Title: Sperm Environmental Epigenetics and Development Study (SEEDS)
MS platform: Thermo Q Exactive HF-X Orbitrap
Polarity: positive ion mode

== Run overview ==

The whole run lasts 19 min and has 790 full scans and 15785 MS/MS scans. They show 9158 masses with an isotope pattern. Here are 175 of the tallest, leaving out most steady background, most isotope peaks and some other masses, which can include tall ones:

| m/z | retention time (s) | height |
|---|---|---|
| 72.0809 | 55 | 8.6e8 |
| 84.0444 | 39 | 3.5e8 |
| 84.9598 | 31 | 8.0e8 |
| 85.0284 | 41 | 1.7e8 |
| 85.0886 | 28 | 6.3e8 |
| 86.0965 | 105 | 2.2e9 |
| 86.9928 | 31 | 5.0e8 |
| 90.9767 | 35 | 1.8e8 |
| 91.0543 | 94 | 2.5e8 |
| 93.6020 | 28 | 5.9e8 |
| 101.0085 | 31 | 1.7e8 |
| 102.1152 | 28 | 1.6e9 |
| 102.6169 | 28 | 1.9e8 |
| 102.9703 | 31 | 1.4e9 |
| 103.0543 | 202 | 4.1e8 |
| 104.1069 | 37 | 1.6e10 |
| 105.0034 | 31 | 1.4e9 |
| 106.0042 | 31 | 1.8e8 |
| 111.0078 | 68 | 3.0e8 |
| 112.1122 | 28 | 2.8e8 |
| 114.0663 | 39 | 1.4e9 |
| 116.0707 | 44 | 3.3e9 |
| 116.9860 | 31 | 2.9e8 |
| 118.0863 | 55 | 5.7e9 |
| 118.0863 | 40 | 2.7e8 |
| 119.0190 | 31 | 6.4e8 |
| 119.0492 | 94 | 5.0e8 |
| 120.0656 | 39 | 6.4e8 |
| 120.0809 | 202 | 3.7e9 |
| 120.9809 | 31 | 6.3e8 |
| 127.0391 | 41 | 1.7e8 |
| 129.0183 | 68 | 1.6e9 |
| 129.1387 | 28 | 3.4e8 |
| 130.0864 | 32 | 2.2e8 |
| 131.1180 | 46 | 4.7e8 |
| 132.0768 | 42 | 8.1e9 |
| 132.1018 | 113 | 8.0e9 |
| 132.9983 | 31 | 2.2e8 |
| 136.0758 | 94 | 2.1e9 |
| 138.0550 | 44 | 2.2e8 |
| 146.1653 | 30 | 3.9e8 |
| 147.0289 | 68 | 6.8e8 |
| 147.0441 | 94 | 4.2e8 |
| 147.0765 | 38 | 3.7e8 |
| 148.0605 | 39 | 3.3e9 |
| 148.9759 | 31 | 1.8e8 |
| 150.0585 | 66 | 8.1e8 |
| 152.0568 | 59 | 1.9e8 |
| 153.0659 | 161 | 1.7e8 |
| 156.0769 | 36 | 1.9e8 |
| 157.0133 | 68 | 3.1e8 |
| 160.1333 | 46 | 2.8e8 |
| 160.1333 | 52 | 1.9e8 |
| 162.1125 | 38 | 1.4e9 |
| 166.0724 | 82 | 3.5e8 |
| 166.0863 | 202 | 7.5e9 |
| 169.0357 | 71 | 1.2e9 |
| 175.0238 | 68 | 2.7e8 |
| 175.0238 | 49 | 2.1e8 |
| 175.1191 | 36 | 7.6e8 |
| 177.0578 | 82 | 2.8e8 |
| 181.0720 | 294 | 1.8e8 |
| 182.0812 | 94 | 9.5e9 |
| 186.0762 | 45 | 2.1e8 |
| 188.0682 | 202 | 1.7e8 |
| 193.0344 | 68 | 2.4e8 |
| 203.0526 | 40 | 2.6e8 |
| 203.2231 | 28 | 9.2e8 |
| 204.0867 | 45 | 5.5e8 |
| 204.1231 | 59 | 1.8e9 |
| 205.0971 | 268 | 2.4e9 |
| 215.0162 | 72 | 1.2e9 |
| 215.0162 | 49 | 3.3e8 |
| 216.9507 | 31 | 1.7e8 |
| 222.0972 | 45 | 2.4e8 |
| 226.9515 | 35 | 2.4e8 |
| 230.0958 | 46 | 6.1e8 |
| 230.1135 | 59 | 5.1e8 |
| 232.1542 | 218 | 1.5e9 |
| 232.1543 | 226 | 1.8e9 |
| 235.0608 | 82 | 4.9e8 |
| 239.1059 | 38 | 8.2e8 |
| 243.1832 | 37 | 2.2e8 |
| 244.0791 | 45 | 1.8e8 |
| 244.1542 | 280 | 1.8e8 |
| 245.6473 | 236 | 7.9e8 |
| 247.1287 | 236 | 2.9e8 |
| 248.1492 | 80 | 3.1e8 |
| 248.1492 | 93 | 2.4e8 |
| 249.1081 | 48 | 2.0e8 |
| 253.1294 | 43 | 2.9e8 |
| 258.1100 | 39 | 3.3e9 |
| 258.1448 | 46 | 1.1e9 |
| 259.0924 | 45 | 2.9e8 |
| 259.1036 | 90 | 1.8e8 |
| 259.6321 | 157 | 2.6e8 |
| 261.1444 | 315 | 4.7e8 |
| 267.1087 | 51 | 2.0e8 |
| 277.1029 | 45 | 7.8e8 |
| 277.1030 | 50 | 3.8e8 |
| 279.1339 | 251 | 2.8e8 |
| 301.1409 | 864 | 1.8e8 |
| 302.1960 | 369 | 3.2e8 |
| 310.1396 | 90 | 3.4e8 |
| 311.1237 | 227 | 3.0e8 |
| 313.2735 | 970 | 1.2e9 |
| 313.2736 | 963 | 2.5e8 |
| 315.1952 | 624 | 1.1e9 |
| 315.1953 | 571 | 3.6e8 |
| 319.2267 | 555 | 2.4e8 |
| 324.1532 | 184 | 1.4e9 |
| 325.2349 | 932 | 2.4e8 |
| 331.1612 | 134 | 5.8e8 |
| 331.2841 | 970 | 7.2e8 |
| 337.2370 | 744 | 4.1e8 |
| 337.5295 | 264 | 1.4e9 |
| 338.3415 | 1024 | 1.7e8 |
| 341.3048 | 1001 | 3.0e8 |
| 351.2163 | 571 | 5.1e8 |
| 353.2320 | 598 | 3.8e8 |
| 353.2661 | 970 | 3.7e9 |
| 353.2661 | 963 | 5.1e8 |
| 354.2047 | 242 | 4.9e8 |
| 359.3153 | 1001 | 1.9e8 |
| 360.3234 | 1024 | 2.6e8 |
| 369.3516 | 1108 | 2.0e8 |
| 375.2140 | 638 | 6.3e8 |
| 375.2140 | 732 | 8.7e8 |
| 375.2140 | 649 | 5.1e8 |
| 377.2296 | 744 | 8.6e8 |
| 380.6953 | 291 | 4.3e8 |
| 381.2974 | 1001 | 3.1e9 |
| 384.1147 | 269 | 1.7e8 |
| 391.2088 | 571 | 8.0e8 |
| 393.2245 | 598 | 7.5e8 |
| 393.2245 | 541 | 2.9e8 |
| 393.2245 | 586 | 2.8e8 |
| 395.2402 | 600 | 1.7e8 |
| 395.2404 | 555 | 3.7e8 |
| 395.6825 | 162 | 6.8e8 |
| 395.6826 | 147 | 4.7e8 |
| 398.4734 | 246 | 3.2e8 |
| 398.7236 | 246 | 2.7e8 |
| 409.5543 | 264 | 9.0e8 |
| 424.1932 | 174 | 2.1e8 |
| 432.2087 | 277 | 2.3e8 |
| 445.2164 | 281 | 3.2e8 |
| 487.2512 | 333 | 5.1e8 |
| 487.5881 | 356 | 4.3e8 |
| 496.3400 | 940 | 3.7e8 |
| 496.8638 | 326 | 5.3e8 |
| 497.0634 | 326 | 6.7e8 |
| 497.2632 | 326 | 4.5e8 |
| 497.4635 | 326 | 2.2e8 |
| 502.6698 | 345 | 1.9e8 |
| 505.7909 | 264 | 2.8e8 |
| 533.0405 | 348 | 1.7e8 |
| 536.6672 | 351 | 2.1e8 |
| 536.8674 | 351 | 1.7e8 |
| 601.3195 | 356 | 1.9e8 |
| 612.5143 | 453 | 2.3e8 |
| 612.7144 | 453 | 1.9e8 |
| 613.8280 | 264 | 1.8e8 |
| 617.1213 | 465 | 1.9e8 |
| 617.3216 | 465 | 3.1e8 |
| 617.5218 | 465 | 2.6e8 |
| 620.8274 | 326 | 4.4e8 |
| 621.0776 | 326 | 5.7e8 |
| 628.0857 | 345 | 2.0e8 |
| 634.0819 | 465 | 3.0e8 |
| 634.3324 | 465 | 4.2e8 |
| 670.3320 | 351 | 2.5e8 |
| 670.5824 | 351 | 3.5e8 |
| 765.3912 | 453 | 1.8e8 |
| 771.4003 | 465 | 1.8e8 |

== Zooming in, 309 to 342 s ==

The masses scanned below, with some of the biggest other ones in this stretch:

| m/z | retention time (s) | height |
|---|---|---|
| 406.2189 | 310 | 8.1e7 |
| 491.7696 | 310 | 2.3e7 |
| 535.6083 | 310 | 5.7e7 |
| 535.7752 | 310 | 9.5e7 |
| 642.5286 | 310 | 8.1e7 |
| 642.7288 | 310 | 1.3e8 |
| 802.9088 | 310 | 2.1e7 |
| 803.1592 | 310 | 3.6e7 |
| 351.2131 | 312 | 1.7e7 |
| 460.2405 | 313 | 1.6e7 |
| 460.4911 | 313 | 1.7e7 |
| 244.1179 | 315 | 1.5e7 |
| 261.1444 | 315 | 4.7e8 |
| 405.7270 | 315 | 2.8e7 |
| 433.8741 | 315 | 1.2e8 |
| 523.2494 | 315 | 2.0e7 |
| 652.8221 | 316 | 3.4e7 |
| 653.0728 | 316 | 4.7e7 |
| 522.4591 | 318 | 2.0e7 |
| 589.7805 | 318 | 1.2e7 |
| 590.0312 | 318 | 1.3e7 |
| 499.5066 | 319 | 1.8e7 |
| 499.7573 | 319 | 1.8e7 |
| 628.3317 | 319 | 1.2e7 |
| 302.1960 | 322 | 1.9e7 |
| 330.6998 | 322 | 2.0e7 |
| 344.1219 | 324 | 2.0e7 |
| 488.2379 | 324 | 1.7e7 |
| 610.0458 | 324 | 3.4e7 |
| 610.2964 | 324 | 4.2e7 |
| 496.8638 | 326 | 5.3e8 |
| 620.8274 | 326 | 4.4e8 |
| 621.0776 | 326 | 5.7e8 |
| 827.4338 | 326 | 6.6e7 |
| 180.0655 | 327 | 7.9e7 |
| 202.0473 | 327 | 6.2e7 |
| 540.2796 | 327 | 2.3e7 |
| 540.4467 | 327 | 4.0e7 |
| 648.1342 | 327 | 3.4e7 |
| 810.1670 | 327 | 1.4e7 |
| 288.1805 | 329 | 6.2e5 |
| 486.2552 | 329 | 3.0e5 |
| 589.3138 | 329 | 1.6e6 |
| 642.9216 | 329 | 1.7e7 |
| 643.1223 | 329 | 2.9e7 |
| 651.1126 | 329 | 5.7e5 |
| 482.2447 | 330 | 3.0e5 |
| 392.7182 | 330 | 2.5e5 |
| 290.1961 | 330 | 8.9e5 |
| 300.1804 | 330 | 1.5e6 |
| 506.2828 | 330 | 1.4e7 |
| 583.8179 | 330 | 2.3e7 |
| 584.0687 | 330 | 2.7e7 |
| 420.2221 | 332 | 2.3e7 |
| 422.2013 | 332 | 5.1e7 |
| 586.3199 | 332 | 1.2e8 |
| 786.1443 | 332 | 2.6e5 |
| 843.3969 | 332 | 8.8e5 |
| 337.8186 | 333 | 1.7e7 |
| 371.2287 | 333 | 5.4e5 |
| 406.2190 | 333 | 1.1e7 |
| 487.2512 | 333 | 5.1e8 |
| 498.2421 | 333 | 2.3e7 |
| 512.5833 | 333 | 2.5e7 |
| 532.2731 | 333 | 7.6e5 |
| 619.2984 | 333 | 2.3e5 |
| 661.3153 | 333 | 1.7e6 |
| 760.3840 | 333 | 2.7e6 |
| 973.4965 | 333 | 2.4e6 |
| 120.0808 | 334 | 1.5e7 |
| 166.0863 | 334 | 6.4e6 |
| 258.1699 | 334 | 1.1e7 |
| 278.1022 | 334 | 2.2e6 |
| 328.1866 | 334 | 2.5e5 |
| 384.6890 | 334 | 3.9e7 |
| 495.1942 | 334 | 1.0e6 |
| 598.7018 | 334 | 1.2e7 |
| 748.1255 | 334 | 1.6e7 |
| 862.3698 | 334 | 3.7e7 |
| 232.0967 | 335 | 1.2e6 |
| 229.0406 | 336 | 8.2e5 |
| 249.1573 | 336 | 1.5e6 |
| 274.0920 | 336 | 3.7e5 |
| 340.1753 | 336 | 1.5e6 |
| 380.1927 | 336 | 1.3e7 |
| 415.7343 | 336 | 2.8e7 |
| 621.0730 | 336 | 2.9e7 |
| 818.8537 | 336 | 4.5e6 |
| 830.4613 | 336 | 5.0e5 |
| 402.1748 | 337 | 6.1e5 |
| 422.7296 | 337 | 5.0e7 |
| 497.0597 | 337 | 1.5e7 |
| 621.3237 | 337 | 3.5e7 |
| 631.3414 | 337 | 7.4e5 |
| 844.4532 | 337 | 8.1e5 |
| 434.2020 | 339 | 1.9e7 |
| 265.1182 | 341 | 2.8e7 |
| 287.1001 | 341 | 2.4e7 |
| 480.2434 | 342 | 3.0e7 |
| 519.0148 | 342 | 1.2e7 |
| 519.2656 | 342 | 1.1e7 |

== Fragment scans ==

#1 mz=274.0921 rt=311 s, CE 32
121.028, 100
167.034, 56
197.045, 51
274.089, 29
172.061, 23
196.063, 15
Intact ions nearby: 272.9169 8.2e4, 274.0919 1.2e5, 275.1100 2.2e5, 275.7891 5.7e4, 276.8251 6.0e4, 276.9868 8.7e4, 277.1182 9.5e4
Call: The ion is C11H16NO7+. Confidence 1.00.
Fragment ions:
m/z 121.028 C7H5O2+
m/z 167.034 C8H7O4+
m/z 172.061 C7H10NO4+
m/z 197.045 C9H9O5+

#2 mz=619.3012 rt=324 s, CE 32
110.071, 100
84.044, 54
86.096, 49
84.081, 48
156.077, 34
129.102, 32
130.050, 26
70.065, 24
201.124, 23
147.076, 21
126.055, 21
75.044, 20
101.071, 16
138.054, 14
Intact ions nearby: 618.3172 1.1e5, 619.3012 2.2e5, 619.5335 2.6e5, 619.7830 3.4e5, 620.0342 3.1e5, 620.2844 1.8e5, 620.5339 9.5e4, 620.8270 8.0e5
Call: Small ions: 156.077 C6H10N3O2+, 147.076 C5H11N2O3+, 130.050 C5H8NO3+, 129.102 C6H13N2O+, 126.055 C6H8NO2+, 110.071 C5H8N3+, 101.071 C4H9N2O+, 86.096 C5H12N+, 84.081 C5H10N+, 84.044 C4H6NO+, 75.044 C3H7O2+, 70.065 C4H8N+. Possible markers: 110.071 (histidine immonium), 86.096 (leucine or isoleucine immonium), 84.081 (lysine or pipecolate immonium). No confident formula. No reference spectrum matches. The spectrum may be mixed.

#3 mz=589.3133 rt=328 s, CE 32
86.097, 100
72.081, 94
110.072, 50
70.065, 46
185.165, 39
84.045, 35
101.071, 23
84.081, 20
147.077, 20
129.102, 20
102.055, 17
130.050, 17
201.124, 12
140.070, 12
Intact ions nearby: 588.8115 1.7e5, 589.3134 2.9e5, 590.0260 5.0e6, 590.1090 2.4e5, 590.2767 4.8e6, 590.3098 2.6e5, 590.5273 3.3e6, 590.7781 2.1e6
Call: Small ions: 147.077 C5H11N2O3+, 140.070 C7H10NO2+, 130.050 C5H8NO3+, 129.102 C6H13N2O+, 110.072 C5H8N3+, 102.055 C4H8NO2+, 101.071 C4H9N2O+, 86.097 C5H12N+, 84.081 C5H10N+, 84.045 C4H6NO+, 72.081 C4H10N+, 70.065 C4H8N+. Possible markers: 110.072 (histidine immonium), 86.097 (leucine or isoleucine immonium), 84.081 (lysine or pipecolate immonium). Candidate ion formulas, none certain: C32H41N6O5+ 0.13. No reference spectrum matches. The spectrum may be mixed.

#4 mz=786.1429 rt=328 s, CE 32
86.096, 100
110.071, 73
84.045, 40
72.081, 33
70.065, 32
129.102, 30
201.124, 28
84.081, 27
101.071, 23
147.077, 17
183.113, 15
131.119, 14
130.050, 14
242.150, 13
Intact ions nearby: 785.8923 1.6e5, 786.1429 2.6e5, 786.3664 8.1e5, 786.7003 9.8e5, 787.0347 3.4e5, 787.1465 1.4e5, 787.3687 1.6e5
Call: Small ions: 147.077 C5H11N2O3+, 130.050 C5H8NO3+, 129.102 C6H13N2O+, 110.071 C5H8N3+, 101.071 C4H9N2O+, 86.096 C5H12N+, 84.081 C5H10N+, 84.045 C4H6NO+, 72.081 C4H10N+, 70.065 C4H8N+. Possible markers: 110.071 (histidine immonium), 86.096 (leucine or isoleucine immonium), 84.081 (lysine or pipecolate immonium). No confident formula. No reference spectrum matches. The spectrum may be mixed.

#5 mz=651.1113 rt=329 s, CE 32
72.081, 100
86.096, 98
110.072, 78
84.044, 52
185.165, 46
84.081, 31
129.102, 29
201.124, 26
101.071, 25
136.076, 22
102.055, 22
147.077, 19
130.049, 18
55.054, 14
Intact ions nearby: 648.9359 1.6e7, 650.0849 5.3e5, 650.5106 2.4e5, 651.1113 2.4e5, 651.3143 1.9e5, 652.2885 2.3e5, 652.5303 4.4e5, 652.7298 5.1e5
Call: Small ions: 147.077 C5H11N2O3+, 136.076 C8H10NO+, 129.102 C6H13N2O+, 110.072 C5H8N3+, 102.055 C4H8NO2+, 101.071 C4H9N2O+, 86.096 C5H12N+, 84.081 C5H10N+, 84.044 C4H6NO+, 72.081 C4H10N+, 55.054 C4H7+. Possible markers: 136.076 (tyrosine immonium), 110.072 (histidine immonium), 86.096 (leucine or isoleucine immonium). No confident formula. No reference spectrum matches. The spectrum may be mixed.

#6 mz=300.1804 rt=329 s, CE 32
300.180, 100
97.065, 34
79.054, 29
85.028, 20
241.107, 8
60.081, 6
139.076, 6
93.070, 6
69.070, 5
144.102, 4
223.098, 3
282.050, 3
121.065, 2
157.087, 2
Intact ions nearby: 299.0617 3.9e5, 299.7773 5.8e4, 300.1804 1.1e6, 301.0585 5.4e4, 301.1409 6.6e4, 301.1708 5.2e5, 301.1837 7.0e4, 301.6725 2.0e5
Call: Lipid: CAR 8:2;O (C15H25NO5, [M+H]+).
Fragment ions:
m/z 60.081 C3H10N+
m/z 69.070 C5H9+
m/z 79.054 C6H7+
m/z 85.028 C4H5O2+
m/z 93.070 C7H9+
m/z 97.065 C6H9O+
m/z 121.065 C8H9O+
m/z 139.076 C8H11O2+
m/z 144.102 C7H14NO2+
m/z 157.087 C8H13O3+
m/z 241.107 C12H17O5+
m/z 300.180 precursor

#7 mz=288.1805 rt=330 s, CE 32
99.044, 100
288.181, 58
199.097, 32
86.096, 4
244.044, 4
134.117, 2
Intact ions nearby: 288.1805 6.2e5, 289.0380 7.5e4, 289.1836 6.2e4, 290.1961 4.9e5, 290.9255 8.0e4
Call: Best ion formula, uncertain: C14H26NO5+. Confidence 0.74.
Fragment ions:
m/z 86.096 C5H12N+
m/z 99.044 C5H7O2+
m/z 199.097 C10H15O4+
m/z 288.181 precursor

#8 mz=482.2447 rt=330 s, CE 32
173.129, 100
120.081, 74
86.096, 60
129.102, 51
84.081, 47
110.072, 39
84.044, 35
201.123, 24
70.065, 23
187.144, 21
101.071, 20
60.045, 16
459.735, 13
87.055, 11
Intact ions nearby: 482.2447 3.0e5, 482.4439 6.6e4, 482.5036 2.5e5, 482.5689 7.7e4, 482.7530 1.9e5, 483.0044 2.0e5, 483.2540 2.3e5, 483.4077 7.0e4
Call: Small ions: 173.129 C8H17N2O2+, 129.102 C6H13N2O+, 120.081 C8H10N+, 110.072 C5H8N3+, 101.071 C4H9N2O+, 87.055 C3H7N2O+, 86.096 C5H12N+, 84.081 C5H10N+, 84.044 C4H6NO+, 70.065 C4H8N+, 60.045 C2H6NO+. Possible markers: 120.081 (phenylalanine immonium), 110.072 (histidine immonium), 86.096 (leucine or isoleucine immonium). No confident formula. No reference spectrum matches. The spectrum may be mixed.

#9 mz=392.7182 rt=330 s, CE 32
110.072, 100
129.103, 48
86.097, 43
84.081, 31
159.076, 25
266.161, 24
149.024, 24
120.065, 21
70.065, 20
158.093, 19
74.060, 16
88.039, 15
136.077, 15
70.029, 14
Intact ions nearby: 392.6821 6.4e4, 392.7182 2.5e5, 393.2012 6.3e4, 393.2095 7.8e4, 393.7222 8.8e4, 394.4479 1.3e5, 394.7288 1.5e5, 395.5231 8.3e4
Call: Small ions: 159.076 C6H11N2O3+, 158.093 C6H12N3O2+, 129.103 C6H13N2O+, 120.065 C4H10NO3+, 110.072 C5H8N3+, 88.039 C3H6NO2+, 86.097 C5H12N+, 84.081 C5H10N+, 74.060 C3H8NO+, 70.065 C4H8N+, 70.029 C3H4NO+. Possible markers: 110.072 (histidine immonium), 86.097 (leucine or isoleucine immonium), 84.081 (lysine or pipecolate immonium). No confident formula. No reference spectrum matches.

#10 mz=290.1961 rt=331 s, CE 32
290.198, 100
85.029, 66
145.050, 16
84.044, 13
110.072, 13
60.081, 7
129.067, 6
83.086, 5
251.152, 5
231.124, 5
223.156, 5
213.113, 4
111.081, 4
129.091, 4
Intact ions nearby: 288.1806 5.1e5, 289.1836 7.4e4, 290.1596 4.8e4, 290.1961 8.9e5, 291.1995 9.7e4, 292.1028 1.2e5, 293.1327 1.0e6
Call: CAR 7:0;O, C14H27NO5, [M+H]+; acylcarnitine by its class-specific fragments.
Fragment ions:
m/z 60.081 C3H10N+
m/z 83.086 C6H11+
m/z 84.044 C4H6NO+
m/z 85.029 C4H5O2+
m/z 111.081 C7H11O+
m/z 129.091 C7H13O2+
m/z 145.050 C6H9O4+
m/z 290.198 precursor

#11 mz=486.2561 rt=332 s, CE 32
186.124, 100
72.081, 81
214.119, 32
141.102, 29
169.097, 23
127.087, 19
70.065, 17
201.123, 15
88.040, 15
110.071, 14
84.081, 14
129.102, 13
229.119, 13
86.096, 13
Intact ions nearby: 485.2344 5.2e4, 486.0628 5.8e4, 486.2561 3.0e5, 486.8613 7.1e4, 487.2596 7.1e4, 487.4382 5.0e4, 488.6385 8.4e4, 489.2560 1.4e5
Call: Small ions: 169.097 C8H13N2O2+, 141.102 C7H13N2O+, 129.102 C6H13N2O+, 127.087 C6H11N2O+, 110.071 C5H8N3+, 88.040 C3H6NO2+, 86.096 C5H12N+, 84.081 C5H10N+, 72.081 C4H10N+, 70.065 C4H8N+. Possible markers: 70.065 (proline immonium). Candidate ion formulas, none certain: C21H36N5O8+ 0.43. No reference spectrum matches.

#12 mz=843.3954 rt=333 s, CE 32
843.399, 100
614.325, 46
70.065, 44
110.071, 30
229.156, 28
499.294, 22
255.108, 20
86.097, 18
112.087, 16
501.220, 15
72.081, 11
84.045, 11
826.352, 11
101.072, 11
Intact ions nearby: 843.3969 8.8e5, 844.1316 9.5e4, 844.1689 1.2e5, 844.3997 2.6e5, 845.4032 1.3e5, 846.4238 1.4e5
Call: Small ions: 112.087 C5H10N3+, 110.071 C5H8N3+, 101.072 C4H9N2O+, 86.097 C5H12N+, 84.045 C4H6NO+, 72.081 C4H10N+, 70.065 C4H8N+. Possible markers: 110.071 (histidine immonium), 86.097 (leucine or isoleucine immonium), 84.045 (glutamate or glutamine fragment). No confident formula. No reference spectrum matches.

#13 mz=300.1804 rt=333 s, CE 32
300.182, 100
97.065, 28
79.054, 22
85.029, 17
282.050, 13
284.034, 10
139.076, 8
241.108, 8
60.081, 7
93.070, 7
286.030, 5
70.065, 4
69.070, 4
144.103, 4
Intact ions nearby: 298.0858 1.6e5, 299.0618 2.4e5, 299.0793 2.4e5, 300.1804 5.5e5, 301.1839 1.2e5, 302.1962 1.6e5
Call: acylcarnitine; CAR 8:2;O; C15H25NO5; [M+H]+.
Fragment ions:
m/z 60.081 C3H10N+
m/z 69.070 C5H9+
m/z 70.065 C4H8N+
m/z 79.054 C6H7+
m/z 85.029 C4H5O2+
m/z 93.070 C7H9+
m/z 97.065 C6H9O+
m/z 139.076 C8H11O2+
m/z 144.103 C7H14NO2+
m/z 241.108 C12H17O5+
m/z 300.182 precursor

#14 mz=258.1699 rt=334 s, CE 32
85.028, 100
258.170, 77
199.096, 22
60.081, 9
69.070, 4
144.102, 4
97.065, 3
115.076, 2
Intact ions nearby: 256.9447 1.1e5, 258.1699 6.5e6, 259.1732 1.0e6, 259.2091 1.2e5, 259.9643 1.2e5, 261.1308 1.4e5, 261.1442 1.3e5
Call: Fragments are those of a acylcarnitine. Mass fits CAR 6:1, C13H23NO4, as [M+H]+. The chain is known only by its carbons and double bonds.
Fragment ions:
m/z 60.081 C3H10N+
m/z 85.028 C4H5O2+
m/z 199.096 C10H15O4+
m/z 258.170 precursor

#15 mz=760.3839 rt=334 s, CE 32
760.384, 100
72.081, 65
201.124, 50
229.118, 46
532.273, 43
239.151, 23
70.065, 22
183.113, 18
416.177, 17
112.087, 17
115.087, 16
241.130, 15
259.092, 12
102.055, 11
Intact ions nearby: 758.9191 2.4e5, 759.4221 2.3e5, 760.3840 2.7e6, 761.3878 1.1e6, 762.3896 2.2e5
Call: C31H54N9O13+; most likely C31H53N9O13 as [M+H]+. No structure assigned. Confidence 0.99.
Fragment ions:
m/z 70.065 C4H8N+
m/z 72.081 C4H10N+
m/z 102.055 C4H8NO2+
m/z 112.087 C5H10N3+
m/z 115.087 C5H11N2O+
m/z 183.113 C9H15N2O2+
m/z 201.124 C9H17N2O3+
m/z 229.118 C10H17N2O4+
m/z 239.151 C11H19N4O2+
m/z 241.130 C10H17N4O3+
m/z 259.092 C10H15N2O6+
m/z 760.384 precursor

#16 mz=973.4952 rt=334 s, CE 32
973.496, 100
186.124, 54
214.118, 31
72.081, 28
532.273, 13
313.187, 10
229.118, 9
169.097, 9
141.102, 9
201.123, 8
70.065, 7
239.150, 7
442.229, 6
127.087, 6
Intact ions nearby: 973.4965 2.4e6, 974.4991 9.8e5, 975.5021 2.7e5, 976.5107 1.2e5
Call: C40H69N12O16+; most likely C40H68N12O16 as [M+H]+. No structure assigned. Confidence 0.93.
Fragment ions:
m/z 70.065 C4H8N+
m/z 72.081 C4H10N+
m/z 127.087 C6H11N2O+
m/z 141.102 C7H13N2O+
m/z 169.097 C8H13N2O2+
m/z 186.124 C8H16N3O2+
m/z 201.123 C9H17N2O3+
m/z 214.118 C9H16N3O3+
m/z 229.118 C10H17N2O4+
m/z 239.150 C11H19N4O2+
m/z 973.496 precursor

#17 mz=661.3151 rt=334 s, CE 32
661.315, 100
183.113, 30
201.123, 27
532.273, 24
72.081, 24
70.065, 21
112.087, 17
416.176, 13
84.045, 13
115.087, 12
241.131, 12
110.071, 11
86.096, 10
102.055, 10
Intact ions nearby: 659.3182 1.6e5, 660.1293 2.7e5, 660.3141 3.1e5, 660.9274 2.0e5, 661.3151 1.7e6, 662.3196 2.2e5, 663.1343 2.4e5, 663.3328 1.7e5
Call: C26H45N8O12+; most likely C26H44N8O12 as [M+H]+. No structure assigned. Confidence 0.99.
Fragment ions:
m/z 70.065 C4H8N+
m/z 72.081 C4H10N+
m/z 84.045 C4H6NO+
m/z 86.096 C5H12N+
m/z 102.055 C4H8NO2+
m/z 110.071 C5H8N3+
m/z 112.087 C5H10N3+
m/z 115.087 C5H11N2O+
m/z 183.113 C9H15N2O2+
m/z 201.123 C9H17N2O3+
m/z 241.131 C12H19NO4+•
m/z 416.176 C15H30NO12+
m/z 532.273 C21H38N7O9+
m/z 661.315 precursor

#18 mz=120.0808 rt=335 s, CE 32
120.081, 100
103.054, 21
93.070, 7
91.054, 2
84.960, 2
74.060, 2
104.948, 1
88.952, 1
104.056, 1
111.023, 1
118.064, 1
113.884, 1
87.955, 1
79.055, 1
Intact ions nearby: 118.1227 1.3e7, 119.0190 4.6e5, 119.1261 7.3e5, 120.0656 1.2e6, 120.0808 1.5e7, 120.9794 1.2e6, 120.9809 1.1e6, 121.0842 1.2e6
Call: The ion is C8H10N+. Confidence 1.00.
Fragment ions:
m/z 91.054 C7H7+
m/z 93.070 C7H9+
m/z 103.054 C8H7+
m/z 120.081 precursor

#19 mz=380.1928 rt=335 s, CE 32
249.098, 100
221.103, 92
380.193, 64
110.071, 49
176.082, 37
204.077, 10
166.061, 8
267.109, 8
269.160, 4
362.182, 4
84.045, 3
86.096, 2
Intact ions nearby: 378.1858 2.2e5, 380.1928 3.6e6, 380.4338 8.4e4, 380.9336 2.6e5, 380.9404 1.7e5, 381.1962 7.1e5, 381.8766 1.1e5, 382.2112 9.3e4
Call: C17H26N5O5+; most likely C17H25N5O5 as [M+H]+. No structure assigned. Confidence 0.71.
Fragment ions:
m/z 110.071 C5H8N3+
m/z 166.061 C7H8N3O2+
m/z 176.082 C9H10N3O+
m/z 204.077 C10H10N3O2+
m/z 221.103 C10H13N4O2+
m/z 249.098 C11H13N4O3+
m/z 267.109 C11H15N4O4+
m/z 269.160 C12H21N4O3+
m/z 362.182 C17H24N5O4+
m/z 380.193 precursor

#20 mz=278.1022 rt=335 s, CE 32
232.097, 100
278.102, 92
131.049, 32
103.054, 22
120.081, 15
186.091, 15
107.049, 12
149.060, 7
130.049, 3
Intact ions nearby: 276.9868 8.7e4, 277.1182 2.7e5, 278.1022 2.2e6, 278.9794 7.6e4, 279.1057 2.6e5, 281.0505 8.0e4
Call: C14H16NO5+; most likely C14H15NO5 as [M+H]+. No structure assigned. Confidence 0.86. Class: Carboxylic acids and derivatives.
Chance of each structure:
0.17 O=C(O)C1CCC(=O)N1C(Cc1ccccc1)C(=O)O as [M+H]+ (in silico)
0.07 2-[[(1R)-1-carboxy-2-phenylethyl]amino]pentanedioic acid, O=C(O)CCC(NC(Cc1ccccc1)C(=O)O)C(=O)O as [M+H-H2O]+
0.05 O=C(O)C1CC(=O)N(C(Cc2ccccc2)C(=O)O)C1 as [M+H]+
0.04 CC(=CC(=O)O)C(=O)NC(Cc1ccccc1)C(=O)O as [M+H]+
0.67 something else
Fragment ions:
m/z 103.054 C8H7+
m/z 107.049 C7H7O+
m/z 120.081 C8H10N+
m/z 131.049 C9H7O+
m/z 149.060 C9H9O2+
m/z 186.091 C12H12NO+
m/z 232.097 C13H14NO3+
m/z 278.102 precursor

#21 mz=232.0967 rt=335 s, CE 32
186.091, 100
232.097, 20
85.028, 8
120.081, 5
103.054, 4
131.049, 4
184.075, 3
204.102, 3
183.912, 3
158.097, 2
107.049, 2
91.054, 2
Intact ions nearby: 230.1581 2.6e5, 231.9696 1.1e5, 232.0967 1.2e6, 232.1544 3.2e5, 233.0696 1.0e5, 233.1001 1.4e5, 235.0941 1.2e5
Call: The ion is C13H14NO3+. Confidence 0.99.
Fragment ions:
m/z 85.028 C4H5O2+
m/z 103.054 C8H7+
m/z 120.081 C8H10N+
m/z 186.091 C12H12NO+
m/z 232.097 precursor

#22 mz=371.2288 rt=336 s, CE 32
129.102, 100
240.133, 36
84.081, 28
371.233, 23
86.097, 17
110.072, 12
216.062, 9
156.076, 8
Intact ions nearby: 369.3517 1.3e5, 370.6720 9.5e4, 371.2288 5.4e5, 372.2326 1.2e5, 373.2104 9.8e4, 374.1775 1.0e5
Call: The ion is C17H31N4O5+. Confidence 1.00.
Chance of each structure:
0.06 Glu-Lys-Leu, CC(C)CC(NC(=O)C(CCCCN)NC(=O)C(N)CCC(=O)O)C(=O)O as [M+H-H2O]+
0.04 CC(C)CC(NC(=O)C(CCCCN)NC(=O)C1CCC(=O)N1)C(=O)O as [M+H]+ (in silico)
0.04 Glu-Lys-Ile, CCC(C)C(NC(=O)C(CCCCN)NC(=O)C(N)CCC(=O)O)C(=O)O as [M+H-H2O]+
0.86 something else
Fragment ions:
m/z 84.081 C5H10N+
m/z 86.097 C5H12N+
m/z 129.102 C6H13N2O+
m/z 156.076 C6H10N3O2+
m/z 216.062 C7H10N3O5+
m/z 371.233 precursor

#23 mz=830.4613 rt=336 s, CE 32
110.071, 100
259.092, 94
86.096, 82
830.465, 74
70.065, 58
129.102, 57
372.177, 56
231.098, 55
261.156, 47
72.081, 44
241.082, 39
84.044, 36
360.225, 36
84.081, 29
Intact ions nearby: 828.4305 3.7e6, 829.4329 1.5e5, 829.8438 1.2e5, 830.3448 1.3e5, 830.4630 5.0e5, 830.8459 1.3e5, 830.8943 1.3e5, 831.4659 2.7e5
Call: Small ions: 129.102 C6H13N2O+, 110.071 C5H8N3+, 86.096 C5H12N+, 84.081 C5H10N+, 84.044 C4H6NO+, 72.081 C4H10N+, 70.065 C4H8N+. Possible markers: 110.071 (histidine immonium), 86.096 (leucine or isoleucine immonium), 84.081 (lysine or pipecolate immonium). No confident formula. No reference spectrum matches. The spectrum may be mixed.

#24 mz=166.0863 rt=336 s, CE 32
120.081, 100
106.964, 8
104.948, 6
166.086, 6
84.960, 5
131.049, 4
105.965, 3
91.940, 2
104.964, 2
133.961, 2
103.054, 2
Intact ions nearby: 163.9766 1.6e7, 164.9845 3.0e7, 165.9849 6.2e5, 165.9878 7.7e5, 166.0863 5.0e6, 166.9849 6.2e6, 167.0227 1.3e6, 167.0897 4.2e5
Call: The ion is C9H12NO2+. Confidence 1.00.
Fragment ions:
m/z 120.081 C8H10N+
m/z 166.086 precursor

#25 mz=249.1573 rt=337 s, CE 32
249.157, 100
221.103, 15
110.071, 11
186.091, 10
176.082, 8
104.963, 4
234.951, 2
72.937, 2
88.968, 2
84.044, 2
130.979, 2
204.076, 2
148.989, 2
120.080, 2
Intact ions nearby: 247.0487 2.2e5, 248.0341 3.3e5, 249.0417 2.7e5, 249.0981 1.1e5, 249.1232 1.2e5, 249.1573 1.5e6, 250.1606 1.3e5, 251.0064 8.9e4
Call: Small ions: 84.044 C4H6NO+. No confident formula. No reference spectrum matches.

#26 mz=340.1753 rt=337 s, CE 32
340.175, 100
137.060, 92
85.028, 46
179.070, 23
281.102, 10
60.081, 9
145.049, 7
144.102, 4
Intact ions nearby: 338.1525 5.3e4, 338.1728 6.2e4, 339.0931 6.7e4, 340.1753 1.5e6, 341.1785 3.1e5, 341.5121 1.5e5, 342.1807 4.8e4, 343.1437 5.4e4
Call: The ion is C17H26NO6+. Confidence 0.99.
Fragment ions:
m/z 60.081 C3H10N+
m/z 85.028 C4H5O2+
m/z 137.060 C8H9O2+
m/z 144.102 C7H14NO2+
m/z 145.049 C6H9O4+
m/z 179.070 C10H11O3+
m/z 281.102 C14H17O6+
m/z 340.175 precursor

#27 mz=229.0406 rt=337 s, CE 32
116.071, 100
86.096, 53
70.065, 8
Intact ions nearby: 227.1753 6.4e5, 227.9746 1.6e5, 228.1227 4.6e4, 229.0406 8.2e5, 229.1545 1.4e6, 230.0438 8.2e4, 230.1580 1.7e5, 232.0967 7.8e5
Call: Small ions: 70.065 C4H8N+. Candidate ion formulas, none certain: C5H14N2O4PS+ 0.10. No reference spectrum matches. The spectrum may be mixed.

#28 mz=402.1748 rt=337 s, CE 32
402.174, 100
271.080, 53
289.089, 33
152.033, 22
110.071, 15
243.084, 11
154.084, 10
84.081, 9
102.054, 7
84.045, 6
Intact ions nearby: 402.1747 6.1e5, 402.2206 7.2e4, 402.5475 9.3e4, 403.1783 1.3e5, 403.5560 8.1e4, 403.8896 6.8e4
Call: C17H25N5NaO5+; most likely C17H25N5O5 as [M+Na]+. No structure assigned. Confidence 0.86.
Fragment ions:
m/z 84.045 C4H6NO+
m/z 84.081 C5H10N+
m/z 102.054 C4H8NO2+
m/z 110.071 C5H8N3+
m/z 152.033 C5H7NNaO3+
m/z 154.084 C6H13NNaO2+
m/z 243.084 C9H13N3O5+•
m/z 271.080 C11H12N4NaO3+
m/z 402.174 precursor

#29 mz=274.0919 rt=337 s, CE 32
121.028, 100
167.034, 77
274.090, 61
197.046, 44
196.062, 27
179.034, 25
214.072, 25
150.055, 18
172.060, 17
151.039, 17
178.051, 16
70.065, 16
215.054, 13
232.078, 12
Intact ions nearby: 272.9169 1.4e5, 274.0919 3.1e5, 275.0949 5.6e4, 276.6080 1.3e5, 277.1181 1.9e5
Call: Losses from the precursor: C2H4O2 to 214.072. Small ions: 70.065 C4H8N+. Possible markers: 70.065 (proline immonium). No confident formula. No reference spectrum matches.

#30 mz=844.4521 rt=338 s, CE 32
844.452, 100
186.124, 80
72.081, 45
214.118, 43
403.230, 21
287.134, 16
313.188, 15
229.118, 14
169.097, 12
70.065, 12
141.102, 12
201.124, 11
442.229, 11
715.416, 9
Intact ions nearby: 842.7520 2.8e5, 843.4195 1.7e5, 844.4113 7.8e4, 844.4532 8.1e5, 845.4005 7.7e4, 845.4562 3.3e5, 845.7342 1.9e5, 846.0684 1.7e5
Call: C35H62N11O13+; most likely C35H61N11O13 as [M+H]+. No structure assigned. Confidence 0.93.
Chance of each structure for C35H61N11O13 [M+H]+:
0.13 CC(C)C(NC(=O)C(N)CC(N)=O)C(=O)NC(C(=O)NC(CCC(=O)O)C(=O)NC(C(=O)NC(CCCNC(=N)N)C(=O)NC(CCC(=O)O)C(=O)O)C(C)C)C(C)C (in silico)
0.87 something else
Fragment ions:
m/z 70.065 C4H8N+
m/z 72.081 C4H10N+
m/z 141.102 C7H13N2O+
m/z 169.097 C8H13N2O2+
m/z 186.124 C8H16N3O2+
m/z 201.124 C9H17N2O3+
m/z 214.118 C9H16N3O3+
m/z 229.118 C10H17N2O4+
m/z 844.452 precursor

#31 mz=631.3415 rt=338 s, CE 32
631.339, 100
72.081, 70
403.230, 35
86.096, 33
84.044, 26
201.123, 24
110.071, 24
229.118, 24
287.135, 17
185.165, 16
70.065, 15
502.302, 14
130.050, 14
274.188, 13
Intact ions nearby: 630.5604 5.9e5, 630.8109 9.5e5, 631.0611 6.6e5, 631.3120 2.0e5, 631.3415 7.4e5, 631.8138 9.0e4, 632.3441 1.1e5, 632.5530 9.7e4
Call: C26H47N8O10+; most likely C26H46N8O10 as [M+H]+. No structure assigned. Confidence 0.97.
Chance of each structure for C26H46N8O10 [M+H]+:
0.11 CC(C)C(NC(=O)C(N)CCC(=O)O)C(=O)NC(C(=O)NC(CCCNC(=N)N)C(=O)NC(CCC(=O)O)C(=O)O)C(C)C (in silico)
0.89 something else
Fragment ions:
m/z 70.065 C4H8N+
m/z 72.081 C4H10N+
m/z 84.044 C4H6NO+
m/z 86.096 C5H12N+
m/z 110.071 C5H8N3+
m/z 130.050 C5H8NO3+
m/z 185.165 C10H21N2O+
m/z 201.123 C9H17N2O3+
m/z 229.118 C10H17N2O4+
m/z 274.188 C11H24N5O3+
m/z 287.135 C11H19N4O5+
m/z 631.339 precursor

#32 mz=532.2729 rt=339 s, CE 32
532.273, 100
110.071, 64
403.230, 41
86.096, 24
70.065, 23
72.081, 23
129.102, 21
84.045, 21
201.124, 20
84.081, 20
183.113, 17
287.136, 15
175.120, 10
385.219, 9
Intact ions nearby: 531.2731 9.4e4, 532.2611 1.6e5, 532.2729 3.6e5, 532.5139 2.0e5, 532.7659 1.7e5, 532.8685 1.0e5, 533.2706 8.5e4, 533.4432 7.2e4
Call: Elutes with scan 15, which has this ion among its fragments, so it may be a piece broken off in the ion source. Without that clue: C21H38N7O9+; most likely C21H37N7O9 as [M+H]+. No structure assigned. This scan alone may not settle the call. Confidence 0.93. The spectrum may be mixed.
Chance of each structure for C21H37N7O9 [M+H]+:
0.12 CC(C)C(N)C(=O)NC(CCCNC(=N)N)C(=O)NC(CCC(=O)O)C(=O)NC(CCC(=O)O)C(=O)O (in silico)
0.88 something else
Fragment ions:
m/z 70.065 C4H8N+
m/z 72.081 C4H10N+
m/z 84.045 C4H6NO+
m/z 84.081 C5H10N+
m/z 86.096 C5H12N+
m/z 110.071 C5H8N3+
m/z 129.102 C6H13N2O+
m/z 183.113 C9H15N2O2+
m/z 201.124 C9H17N2O3+
m/z 287.136 C11H19N4O5+
m/z 403.230 C16H31N6O6+
m/z 532.273 precursor

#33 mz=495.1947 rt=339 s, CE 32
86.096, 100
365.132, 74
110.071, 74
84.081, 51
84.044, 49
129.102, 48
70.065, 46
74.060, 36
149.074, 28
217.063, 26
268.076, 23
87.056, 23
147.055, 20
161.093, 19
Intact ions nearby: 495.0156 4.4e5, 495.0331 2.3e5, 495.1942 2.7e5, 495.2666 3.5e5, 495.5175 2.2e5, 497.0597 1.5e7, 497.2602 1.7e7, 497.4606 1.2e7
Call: Small ions: 161.093 C6H13N2O3+, 129.102 C6H13N2O+, 110.071 C5H8N3+, 87.056 C3H7N2O+, 86.096 C5H12N+, 84.081 C5H10N+, 84.044 C4H6NO+, 74.060 C3H8NO+, 70.065 C4H8N+. Possible markers: 110.071 (histidine immonium), 86.096 (leucine or isoleucine immonium), 84.081 (lysine or pipecolate immonium). No confident formula. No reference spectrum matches. The spectrum may be mixed.

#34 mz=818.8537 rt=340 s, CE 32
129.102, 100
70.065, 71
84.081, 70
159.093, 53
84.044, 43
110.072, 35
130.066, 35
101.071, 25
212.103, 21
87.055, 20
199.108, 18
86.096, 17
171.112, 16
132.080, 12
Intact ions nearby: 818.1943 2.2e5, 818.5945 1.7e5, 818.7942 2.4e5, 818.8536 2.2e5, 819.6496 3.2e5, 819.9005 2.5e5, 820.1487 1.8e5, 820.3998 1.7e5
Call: Small ions: 129.102 C6H13N2O+, 110.072 C5H8N3+, 101.071 C4H9N2O+, 87.055 C3H7N2O+, 86.096 C5H12N+, 84.081 C5H10N+, 84.044 C4H6NO+, 70.065 C4H8N+. Possible markers: 110.072 (histidine immonium), 86.096 (leucine or isoleucine immonium), 84.081 (lysine or pipecolate immonium). No confident formula. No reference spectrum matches. The spectrum may be mixed.

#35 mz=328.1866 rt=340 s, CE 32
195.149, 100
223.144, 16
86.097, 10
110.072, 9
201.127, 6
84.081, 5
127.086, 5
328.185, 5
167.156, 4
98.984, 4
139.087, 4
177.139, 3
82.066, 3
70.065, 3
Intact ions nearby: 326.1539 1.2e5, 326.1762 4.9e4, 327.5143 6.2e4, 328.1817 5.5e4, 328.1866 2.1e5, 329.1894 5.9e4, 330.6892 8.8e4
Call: Best ion formula, uncertain: C15H26N3O5+. This spectrum alone may not be enough to confirm it. Confidence 0.76.
Chance of each structure for C15H25N3O5 [M+H]+:
0.14 CC(C)C(NC(=O)C1CC(O)CN1C(=O)C1CCCN1)C(=O)O (in silico)
0.86 something else
Fragment ions:
m/z 84.081 C5H10N+
m/z 86.097 C5H12N+
m/z 110.072 C5H8N3+
m/z 127.086 C6H11N2O+
m/z 195.149 C11H19N2O+
m/z 201.127 C14H17O+
m/z 223.144 C12H19N2O2+
m/z 328.185 precursor

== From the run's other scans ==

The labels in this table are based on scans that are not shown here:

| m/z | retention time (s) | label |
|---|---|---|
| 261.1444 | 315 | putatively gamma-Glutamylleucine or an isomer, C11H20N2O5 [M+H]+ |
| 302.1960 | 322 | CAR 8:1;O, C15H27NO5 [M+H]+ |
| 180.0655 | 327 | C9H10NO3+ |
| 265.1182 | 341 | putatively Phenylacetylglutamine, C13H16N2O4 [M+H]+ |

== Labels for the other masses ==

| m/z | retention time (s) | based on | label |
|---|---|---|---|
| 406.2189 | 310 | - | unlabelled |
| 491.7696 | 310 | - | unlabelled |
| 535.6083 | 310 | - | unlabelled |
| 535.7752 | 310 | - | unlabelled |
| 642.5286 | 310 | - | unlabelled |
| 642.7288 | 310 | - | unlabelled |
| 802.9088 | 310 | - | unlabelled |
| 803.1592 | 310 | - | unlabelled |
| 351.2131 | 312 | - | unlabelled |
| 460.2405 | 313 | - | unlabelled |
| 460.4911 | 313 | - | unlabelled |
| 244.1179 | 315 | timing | probably [M+H-NH3]+ of the molecule that gives 261.1444 (putatively gamma-Glutamylleucine or an isomer) |
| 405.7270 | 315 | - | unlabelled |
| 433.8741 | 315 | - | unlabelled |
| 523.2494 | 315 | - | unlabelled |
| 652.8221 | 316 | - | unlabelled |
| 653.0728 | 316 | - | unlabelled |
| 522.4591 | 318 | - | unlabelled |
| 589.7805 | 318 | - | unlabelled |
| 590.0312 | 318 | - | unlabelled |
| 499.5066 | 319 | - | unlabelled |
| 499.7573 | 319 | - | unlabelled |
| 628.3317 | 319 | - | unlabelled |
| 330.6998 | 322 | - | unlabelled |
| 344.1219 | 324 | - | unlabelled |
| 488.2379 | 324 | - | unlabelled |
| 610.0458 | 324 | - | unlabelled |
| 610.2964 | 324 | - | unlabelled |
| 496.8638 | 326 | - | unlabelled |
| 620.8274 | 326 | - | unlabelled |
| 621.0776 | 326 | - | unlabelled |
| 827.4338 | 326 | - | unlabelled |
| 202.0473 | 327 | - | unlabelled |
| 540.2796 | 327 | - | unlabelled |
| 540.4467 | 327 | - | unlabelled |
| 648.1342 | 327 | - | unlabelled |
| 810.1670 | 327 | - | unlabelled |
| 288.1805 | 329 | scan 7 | tentatively C14H26NO5+ |
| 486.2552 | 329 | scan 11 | unlabelled |
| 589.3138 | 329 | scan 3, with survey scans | probably an isotope peak of 588.8121 |
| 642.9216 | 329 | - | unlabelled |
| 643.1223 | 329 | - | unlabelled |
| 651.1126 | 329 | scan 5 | unlabelled |
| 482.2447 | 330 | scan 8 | unlabelled |
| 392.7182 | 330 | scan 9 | unlabelled |
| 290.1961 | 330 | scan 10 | CAR 7:0;O, C14H27NO5 [M+H]+ |
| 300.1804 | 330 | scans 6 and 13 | CAR 8:2;O, C15H25NO5 [M+H]+ |
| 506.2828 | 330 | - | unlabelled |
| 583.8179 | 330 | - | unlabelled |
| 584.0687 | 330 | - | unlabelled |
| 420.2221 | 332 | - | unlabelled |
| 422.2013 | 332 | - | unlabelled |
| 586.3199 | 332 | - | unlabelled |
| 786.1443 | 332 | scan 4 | unlabelled |
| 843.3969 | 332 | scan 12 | unlabelled |
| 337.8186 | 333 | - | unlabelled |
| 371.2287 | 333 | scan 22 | C17H31N4O5+ |
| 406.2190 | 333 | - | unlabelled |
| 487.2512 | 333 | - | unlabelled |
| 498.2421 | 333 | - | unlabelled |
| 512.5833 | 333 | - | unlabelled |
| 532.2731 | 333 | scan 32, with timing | C21H38N7O9+, probably an in-source fragment of the molecule that gives 760.3840 (C31H53N9O13) |
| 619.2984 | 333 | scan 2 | unlabelled |
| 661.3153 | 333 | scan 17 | probably C26H44N8O12 [M+H]+ |
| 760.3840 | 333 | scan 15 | probably C31H53N9O13 [M+H]+ |
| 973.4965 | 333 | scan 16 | probably C40H68N12O16 [M+H]+ |
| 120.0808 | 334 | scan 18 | C8H10N+ |
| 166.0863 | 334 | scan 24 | C9H12NO2+ |
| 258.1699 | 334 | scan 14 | CAR 6:1, C13H23NO4 [M+H]+ |
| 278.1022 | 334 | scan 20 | probably C14H15NO5 [M+H]+ |
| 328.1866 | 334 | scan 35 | tentatively C15H26N3O5+ |
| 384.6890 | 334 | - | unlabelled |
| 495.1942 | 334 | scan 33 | unlabelled |
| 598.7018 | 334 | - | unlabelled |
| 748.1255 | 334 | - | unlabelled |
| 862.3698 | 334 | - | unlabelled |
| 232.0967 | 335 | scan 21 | C13H14NO3+ |
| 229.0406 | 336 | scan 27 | unlabelled |
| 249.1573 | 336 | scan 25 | unlabelled |
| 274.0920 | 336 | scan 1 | C11H16NO7+ |
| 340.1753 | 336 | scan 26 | C17H26NO6+ |
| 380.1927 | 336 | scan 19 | probably C17H25N5O5 [M+H]+ |
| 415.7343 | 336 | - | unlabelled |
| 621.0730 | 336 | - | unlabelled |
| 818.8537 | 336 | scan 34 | unlabelled |
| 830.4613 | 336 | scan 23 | unlabelled |
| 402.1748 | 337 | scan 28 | probably C17H25N5O5 [M+Na]+ |
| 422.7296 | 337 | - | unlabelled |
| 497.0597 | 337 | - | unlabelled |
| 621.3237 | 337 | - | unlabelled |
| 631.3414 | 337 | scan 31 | probably C26H46N8O10 [M+H]+ |
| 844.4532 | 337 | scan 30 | probably C35H61N11O13 [M+H]+ |
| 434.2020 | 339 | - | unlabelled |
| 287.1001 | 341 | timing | probably [M+Na]+ of the molecule that gives 265.1182 (putatively Phenylacetylglutamine) |
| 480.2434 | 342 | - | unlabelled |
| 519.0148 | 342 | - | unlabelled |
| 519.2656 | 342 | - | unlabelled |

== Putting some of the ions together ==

- At 315 s, 2 masses probably come from one molecule, putatively gamma-Glutamylleucine or an isomer (C11H20N2O5): 261.1444 [M+H]+ and 244.1179 [M+H-NH3]+.
- At 333 s, 2 masses probably come from one molecule, C31H53N9O13: 760.3840 [M+H]+ and 532.2731 fragment.
- At 341 s, 2 masses probably come from one molecule, putatively Phenylacetylglutamine (C13H16N2O4): 265.1182 [M+H]+ and 287.1001 [M+Na]+.